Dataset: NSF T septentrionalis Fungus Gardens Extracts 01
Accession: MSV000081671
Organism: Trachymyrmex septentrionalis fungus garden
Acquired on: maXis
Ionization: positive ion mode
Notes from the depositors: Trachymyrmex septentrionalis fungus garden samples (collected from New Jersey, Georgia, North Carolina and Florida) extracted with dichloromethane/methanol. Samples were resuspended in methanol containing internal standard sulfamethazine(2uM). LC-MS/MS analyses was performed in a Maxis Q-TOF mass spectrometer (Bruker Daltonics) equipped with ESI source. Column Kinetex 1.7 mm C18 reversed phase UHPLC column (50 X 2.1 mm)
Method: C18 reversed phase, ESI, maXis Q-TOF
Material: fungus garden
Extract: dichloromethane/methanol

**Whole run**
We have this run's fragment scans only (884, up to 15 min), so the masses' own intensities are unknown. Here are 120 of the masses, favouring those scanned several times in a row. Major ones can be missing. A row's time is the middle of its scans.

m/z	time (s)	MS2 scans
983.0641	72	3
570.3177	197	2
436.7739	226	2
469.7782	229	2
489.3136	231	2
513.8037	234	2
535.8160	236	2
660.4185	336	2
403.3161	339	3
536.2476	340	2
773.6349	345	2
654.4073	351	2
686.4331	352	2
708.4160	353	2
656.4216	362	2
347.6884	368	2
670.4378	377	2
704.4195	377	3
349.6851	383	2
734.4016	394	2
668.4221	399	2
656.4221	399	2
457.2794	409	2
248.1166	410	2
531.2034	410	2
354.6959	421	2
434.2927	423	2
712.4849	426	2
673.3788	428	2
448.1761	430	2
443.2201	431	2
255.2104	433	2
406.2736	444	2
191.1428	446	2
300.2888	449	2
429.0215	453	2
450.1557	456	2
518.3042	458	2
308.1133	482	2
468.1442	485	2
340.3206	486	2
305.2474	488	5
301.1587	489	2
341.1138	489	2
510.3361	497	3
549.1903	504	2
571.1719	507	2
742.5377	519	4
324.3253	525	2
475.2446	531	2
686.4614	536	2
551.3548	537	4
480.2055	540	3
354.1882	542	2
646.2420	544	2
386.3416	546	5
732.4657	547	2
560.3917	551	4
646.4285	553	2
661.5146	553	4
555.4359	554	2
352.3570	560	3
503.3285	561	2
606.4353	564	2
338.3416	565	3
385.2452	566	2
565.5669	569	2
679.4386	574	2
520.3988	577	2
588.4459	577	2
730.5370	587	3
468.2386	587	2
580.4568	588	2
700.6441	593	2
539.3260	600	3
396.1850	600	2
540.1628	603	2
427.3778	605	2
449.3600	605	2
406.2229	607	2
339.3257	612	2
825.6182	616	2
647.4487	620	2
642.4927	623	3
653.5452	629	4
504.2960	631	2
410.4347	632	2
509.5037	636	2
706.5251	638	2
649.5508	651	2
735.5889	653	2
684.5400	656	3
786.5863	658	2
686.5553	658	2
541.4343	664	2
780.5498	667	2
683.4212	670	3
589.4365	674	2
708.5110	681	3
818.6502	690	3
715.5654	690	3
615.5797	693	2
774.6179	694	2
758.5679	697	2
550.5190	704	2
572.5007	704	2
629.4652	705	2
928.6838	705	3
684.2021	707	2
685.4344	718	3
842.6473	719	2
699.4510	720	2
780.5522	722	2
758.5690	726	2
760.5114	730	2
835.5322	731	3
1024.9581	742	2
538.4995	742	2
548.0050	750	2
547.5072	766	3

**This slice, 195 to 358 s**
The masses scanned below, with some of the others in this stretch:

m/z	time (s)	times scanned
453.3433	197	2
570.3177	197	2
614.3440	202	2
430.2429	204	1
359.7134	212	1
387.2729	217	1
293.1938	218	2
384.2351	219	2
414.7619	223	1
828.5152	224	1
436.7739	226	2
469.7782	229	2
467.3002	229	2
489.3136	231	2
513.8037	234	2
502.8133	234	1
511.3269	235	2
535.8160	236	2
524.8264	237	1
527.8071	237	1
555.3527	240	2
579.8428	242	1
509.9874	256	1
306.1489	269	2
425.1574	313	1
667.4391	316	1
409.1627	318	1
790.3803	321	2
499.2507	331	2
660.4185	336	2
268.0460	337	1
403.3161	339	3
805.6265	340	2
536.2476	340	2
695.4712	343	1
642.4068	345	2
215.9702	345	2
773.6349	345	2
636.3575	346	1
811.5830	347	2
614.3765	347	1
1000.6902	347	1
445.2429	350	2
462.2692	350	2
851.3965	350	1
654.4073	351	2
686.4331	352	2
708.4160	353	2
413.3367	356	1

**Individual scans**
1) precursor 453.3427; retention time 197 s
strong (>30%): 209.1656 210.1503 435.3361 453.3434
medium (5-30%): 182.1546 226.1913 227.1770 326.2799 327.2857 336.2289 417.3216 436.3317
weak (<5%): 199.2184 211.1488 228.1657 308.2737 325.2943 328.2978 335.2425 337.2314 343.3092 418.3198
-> Ion formula C24H45N4O4+; adduct and structure open.

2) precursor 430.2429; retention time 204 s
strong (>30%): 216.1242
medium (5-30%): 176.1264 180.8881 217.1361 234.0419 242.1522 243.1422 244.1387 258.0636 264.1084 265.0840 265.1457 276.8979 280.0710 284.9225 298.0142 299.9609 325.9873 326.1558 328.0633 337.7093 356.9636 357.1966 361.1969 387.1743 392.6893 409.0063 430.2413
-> Ion formula C21H36NO8+; adduct and structure open. A better scan would help confirm this.

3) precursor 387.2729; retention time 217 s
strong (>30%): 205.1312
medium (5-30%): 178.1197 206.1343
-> Ion formula C20H36N4NaO2+; adduct and structure open.
Assigned peaks:
- 178.1197 C9H17NNaO+
- 205.1312 C10H18N2NaO+

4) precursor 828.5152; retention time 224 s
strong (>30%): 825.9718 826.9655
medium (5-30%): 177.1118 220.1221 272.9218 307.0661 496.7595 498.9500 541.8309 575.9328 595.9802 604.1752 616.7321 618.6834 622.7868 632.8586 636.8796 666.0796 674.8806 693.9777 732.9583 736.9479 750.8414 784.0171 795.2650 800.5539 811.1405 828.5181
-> Tentative composition C36H78NO19+. A better scan would help confirm this. Some main peaks are unassigned, so the spectrum may be mixed.

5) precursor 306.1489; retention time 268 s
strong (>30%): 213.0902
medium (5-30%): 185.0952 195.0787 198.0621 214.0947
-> Tentative formulas, best first: C20H20NO2+, score 0.50. If right, neutral C20H19NO2, [M+H]+. If C20H20NO2+: assigned product ions: 213.0902 C14H13O2+, 185.0952 C13H13O+. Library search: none.

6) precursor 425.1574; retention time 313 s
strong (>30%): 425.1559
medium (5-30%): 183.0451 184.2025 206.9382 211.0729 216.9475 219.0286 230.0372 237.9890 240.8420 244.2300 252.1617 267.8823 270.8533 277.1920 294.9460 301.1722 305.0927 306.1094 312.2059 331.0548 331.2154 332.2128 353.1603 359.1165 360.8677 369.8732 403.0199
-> Tentative composition C22H26NaO7+.

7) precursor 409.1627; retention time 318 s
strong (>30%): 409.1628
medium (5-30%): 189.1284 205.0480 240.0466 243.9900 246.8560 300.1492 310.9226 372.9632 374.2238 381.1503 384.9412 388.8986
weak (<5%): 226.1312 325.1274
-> Tentative composition C22H26NaO6+. A better scan would help confirm this.

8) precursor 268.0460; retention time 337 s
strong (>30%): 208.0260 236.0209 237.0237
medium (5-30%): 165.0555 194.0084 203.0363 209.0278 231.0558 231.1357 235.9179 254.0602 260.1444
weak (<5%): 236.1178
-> Precursor loses CH4O to 236.0209, C2H4O2 to 208.0260. No formula scored well. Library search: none.

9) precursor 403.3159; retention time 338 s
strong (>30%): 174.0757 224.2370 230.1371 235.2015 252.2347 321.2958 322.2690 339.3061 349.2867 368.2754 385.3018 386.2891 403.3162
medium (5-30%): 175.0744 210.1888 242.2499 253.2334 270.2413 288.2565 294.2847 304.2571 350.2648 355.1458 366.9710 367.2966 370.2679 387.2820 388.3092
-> Tentative composition C21H43N2O5+. A better scan would help confirm this.

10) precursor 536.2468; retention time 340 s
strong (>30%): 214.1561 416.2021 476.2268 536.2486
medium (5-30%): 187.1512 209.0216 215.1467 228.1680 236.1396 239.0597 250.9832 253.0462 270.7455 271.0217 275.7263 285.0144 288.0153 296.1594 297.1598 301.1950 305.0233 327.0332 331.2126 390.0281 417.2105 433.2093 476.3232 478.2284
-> Tentative composition C25H39NNaO10+. A better scan would help confirm this.
Assigned peaks:
- 214.1561 C13H21NNa+
- 236.1396 C14H20O3+•
- 301.1950 C23H25+
- 331.2126 C17H31O6+
- 433.2093 C23H31NO7+•
- 536.2486 precursor

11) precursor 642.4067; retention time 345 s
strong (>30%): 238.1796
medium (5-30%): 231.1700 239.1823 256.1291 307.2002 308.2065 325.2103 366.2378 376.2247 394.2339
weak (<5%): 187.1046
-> C31H56N5O9+; most likely C31H55N5O9 as [M+H]+. No structure assigned. Class: Peptidomimetics.
Assigned peaks:
- 231.1700 C11H23N2O3+
- 238.1796 C14H24NO2+
- 256.1291 C11H18N3O4+
- 366.2378 C19H32N3O4+
- 376.2247 C22H32O5+•
- 394.2339 C20H32N3O5+
Structure candidates for C31H55N5O9 [M+H]+, most likely first:
- Stephensiolide D, CCCCCCCCCC(=O)NC1C(=O)NC(CO)C(=O)NC(CO)C(=O)NC(C(C)C)C(=O)NC(C(C)CC)C(=O)OC1C, p=17%
- not listed, p=83%

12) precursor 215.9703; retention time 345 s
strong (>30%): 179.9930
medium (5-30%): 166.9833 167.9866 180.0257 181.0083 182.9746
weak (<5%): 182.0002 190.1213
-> Tentative composition C8H7ClNS2+.
Assigned peaks:
- 179.9930 C8H6NS2+ (HCl lost)
Structure candidates for C8H6ClNS2 [M+H]+, most likely first:
- 2-(chloromethylsulfanyl)-1,3-benzothiazole, ClCSc1nc2ccccc2s1, p=31%
- 4-(chloromethyl)-2-thiophen-2-yl-1,3-thiazole, ClCc1csc(-c2cccs2)n1, p=3%
- not listed, p=66%

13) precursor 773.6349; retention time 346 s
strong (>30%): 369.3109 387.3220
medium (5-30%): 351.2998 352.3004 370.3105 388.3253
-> Tentative composition C42H85N4O8+. This ion alone may not settle the call.
Assigned peaks:
- 351.2998 C21H39N2O2+
- 369.3109 C21H41N2O3+
- 370.3105 C25H40NO+
- 387.3220 C21H43N2O4+

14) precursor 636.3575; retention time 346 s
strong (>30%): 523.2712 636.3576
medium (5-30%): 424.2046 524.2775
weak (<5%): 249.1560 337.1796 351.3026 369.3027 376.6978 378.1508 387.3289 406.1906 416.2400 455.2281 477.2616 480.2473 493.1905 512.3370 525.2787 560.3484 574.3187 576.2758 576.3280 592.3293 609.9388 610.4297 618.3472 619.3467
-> C29H51N5NaO9+; most likely C29H51N5O9 as [M+Na]+. No structure assigned. This ion alone may not settle the call.
Assigned peaks:
- 337.1796 C22H25O3+
- 406.1906 C13H29N5NaO8+
- 455.2281 C23H35O9+
- 480.2473 C27H34N3O5+
- 493.1905 C20H30N4NaO9+
- 523.2712 C23H40N4NaO8+
- 574.3187 C27H45N5NaO7+ (C2H6O2 lost)
- 592.3293 C27H47N5NaO8+ (C2H4O lost)
- 618.3472 C29H49N5NaO8+ (H2O lost)
- 636.3576 precursor

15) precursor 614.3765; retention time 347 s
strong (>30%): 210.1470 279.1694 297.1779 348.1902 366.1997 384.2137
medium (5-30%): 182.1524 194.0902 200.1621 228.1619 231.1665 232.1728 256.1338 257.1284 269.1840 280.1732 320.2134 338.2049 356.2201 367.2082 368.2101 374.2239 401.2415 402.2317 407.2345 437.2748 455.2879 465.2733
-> Comes out with scan 14, and together they fit one molecule, C29H51N5O9, as [M+Na]+ there and [M+H]+ here. [M+H]+ of C29H51N5O9; a weak lead is Stephensiolide B, CCCCCCCC(=O)NC1C(=O)NC(CO)C(=O)NC(CO)C(=O)NC(C(C)C)C(=O)NC(C(C)CC)C(=O)OC1C or something close to it. A better scan would help confirm this.
Assigned peaks:
- 210.1470 C10H18N4O+•
- 228.1619 C15H20N2+•
- 256.1338 C16H18NO2+
- 257.1284 C15H17N2O2+
- 269.1840 C12H23N5O2+•
- 279.1694 C15H23N2O3+
- 348.1902 C18H26N3O4+
- 367.2082 C15H31N2O8+
- 374.2239 C12H32N5O8+
- 384.2137 C18H30N3O6+
- 401.2415 C20H35NO7+•
- 465.2733 C28H37N2O4+
Structure candidates for C29H51N5O9 [M+H]+, most likely first:
- Stephensiolide B, CCCCCCCC(=O)NC1C(=O)NC(CO)C(=O)NC(CO)C(=O)NC(C(C)C)C(=O)NC(C(C)CC)C(=O)OC1C, p=28%
- not listed, p=72%

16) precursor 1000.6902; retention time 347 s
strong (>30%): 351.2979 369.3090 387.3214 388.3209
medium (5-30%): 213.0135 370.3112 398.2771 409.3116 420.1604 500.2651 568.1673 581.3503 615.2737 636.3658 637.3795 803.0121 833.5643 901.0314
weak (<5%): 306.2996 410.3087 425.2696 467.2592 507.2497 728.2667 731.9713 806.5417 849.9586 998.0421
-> Tentative composition C60H96NaO10+. What was isolated is the M+1 isotope of that ion.

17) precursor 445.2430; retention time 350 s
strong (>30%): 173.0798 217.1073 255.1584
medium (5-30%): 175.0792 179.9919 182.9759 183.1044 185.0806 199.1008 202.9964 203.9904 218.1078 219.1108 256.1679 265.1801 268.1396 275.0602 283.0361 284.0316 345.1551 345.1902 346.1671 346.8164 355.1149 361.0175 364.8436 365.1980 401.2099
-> Ion formula C22H37O9+; adduct and structure open. This ion alone may not settle the call.
Assigned peaks:
- 173.0798 C8H13O4+
- 185.0806 C9H13O4+
- 217.1073 C10H17O5+
- 255.1584 C14H23O4+
- 265.1801 C16H25O3+
- 345.1551 C16H25O8+
- 345.1902 C17H29O7+

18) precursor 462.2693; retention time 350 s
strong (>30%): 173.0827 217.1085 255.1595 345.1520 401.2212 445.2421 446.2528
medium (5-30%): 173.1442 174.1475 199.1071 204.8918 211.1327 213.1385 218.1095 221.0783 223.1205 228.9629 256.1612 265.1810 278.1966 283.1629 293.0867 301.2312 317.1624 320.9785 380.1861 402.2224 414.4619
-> Ion formula C22H40NO9+; adduct and structure open. Class: Carboxylic acids and derivatives.
Assigned peaks:
- 173.0827 C11H11NO+•
- 211.1327 C12H19O3+
- 217.1085 C13H15NO2+•
- 255.1595 C14H23O4+
- 278.1966 C13H28NO5+
- 293.0867 C11H17O9+
- 445.2421 C22H37O9+ (NH3 lost)
- 446.2528 C22H38O9+•

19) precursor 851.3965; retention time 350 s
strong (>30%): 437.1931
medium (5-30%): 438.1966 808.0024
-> Tentative composition C48H60NaO12+.
Assigned peaks:
- 437.1931 C24H30NaO6+

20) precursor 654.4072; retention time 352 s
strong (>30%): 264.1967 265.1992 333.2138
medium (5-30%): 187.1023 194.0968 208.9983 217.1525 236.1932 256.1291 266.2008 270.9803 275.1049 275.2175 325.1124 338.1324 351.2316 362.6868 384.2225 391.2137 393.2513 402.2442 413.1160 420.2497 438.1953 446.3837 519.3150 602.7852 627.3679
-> C32H56N5O9+; most likely C32H55N5O9 as [M+H]+. No structure assigned.
Assigned peaks:
- 194.0968 C14H12N+
- 256.1291 C11H18N3O4+
- 264.1967 C16H26NO2+
- 325.1124 C13H17N4O6+
- 333.2138 C14H29N4O5+
- 351.2316 C24H31O2+
- 402.2442 C15H36N3O9+
- 420.2497 C22H34N3O5+
Structure candidates for C32H55N5O9 [M+H]+, most likely first:
- Stephensiolide E, CCCCCCC=CCCCC(=O)NC1C(=O)NC(CO)C(=O)NC(CO)C(=O)NC(C(C)C)C(=O)NC(C(C)C)C(=O)OC1C, p=38%
- not listed, p=62%

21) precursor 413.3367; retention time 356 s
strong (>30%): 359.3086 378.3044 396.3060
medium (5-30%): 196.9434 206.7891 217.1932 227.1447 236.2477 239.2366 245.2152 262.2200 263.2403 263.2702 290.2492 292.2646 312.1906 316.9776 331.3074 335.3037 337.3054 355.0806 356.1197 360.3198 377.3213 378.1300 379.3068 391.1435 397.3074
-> Tentative composition C23H45N2O4+.

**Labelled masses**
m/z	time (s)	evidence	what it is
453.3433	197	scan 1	probably C24H45N4O4+
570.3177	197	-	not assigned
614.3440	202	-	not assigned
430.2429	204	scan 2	probably C21H36NO8+
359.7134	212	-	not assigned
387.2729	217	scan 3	C20H36N4NaO2+
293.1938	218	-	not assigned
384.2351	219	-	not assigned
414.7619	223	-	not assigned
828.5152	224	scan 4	tentatively C36H78NO19+ (the spectrum may be mixed)
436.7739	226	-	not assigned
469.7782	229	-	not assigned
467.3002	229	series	likely an ethoxylated polymer, one of a series 44.026 Da apart in neutral mass
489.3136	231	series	likely an ethoxylated polymer, one of a series 44.026 Da apart in neutral mass
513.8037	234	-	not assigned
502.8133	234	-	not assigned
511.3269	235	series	likely an ethoxylated polymer, one of a series 44.026 Da apart in neutral mass
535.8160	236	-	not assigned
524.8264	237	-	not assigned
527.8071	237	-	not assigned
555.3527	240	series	likely an ethoxylated polymer, one of a series 44.026 Da apart in neutral mass
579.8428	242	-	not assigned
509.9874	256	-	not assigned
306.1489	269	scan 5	not assigned
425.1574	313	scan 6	tentatively C22H26NaO7+
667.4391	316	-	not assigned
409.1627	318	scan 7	tentatively C22H26NaO6+
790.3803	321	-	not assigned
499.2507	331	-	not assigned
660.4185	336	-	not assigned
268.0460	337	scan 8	not assigned
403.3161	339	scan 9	tentatively C21H43N2O5+
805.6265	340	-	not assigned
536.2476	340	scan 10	tentatively C25H39NNaO10+
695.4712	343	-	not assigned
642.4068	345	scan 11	probably C31H55N5O9 [M+H]+
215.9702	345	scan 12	tentatively C8H7ClNS2+
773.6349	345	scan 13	tentatively C42H85N4O8+
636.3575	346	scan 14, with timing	probably [M+Na]+ of the molecule that gives 614.3765 (tentatively Stephensiolide B or an isomer)
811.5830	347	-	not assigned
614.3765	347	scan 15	tentatively Stephensiolide B or an isomer, C29H51N5O9 [M+H]+
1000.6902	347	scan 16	perhaps an isotope peak of C60H96NaO10+
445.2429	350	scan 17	probably C22H37O9+
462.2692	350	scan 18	C22H40NO9+
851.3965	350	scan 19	tentatively C48H60NaO12+
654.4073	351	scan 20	probably C32H55N5O9 [M+H]+
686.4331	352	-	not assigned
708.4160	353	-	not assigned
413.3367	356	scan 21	tentatively C23H45N2O4+

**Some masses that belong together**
- At 347 s, 2 masses probably come from one molecule, tentatively Stephensiolide B or an isomer (C29H51N5O9): 614.3765 [M+H]+ and 636.3575 [M+Na]+.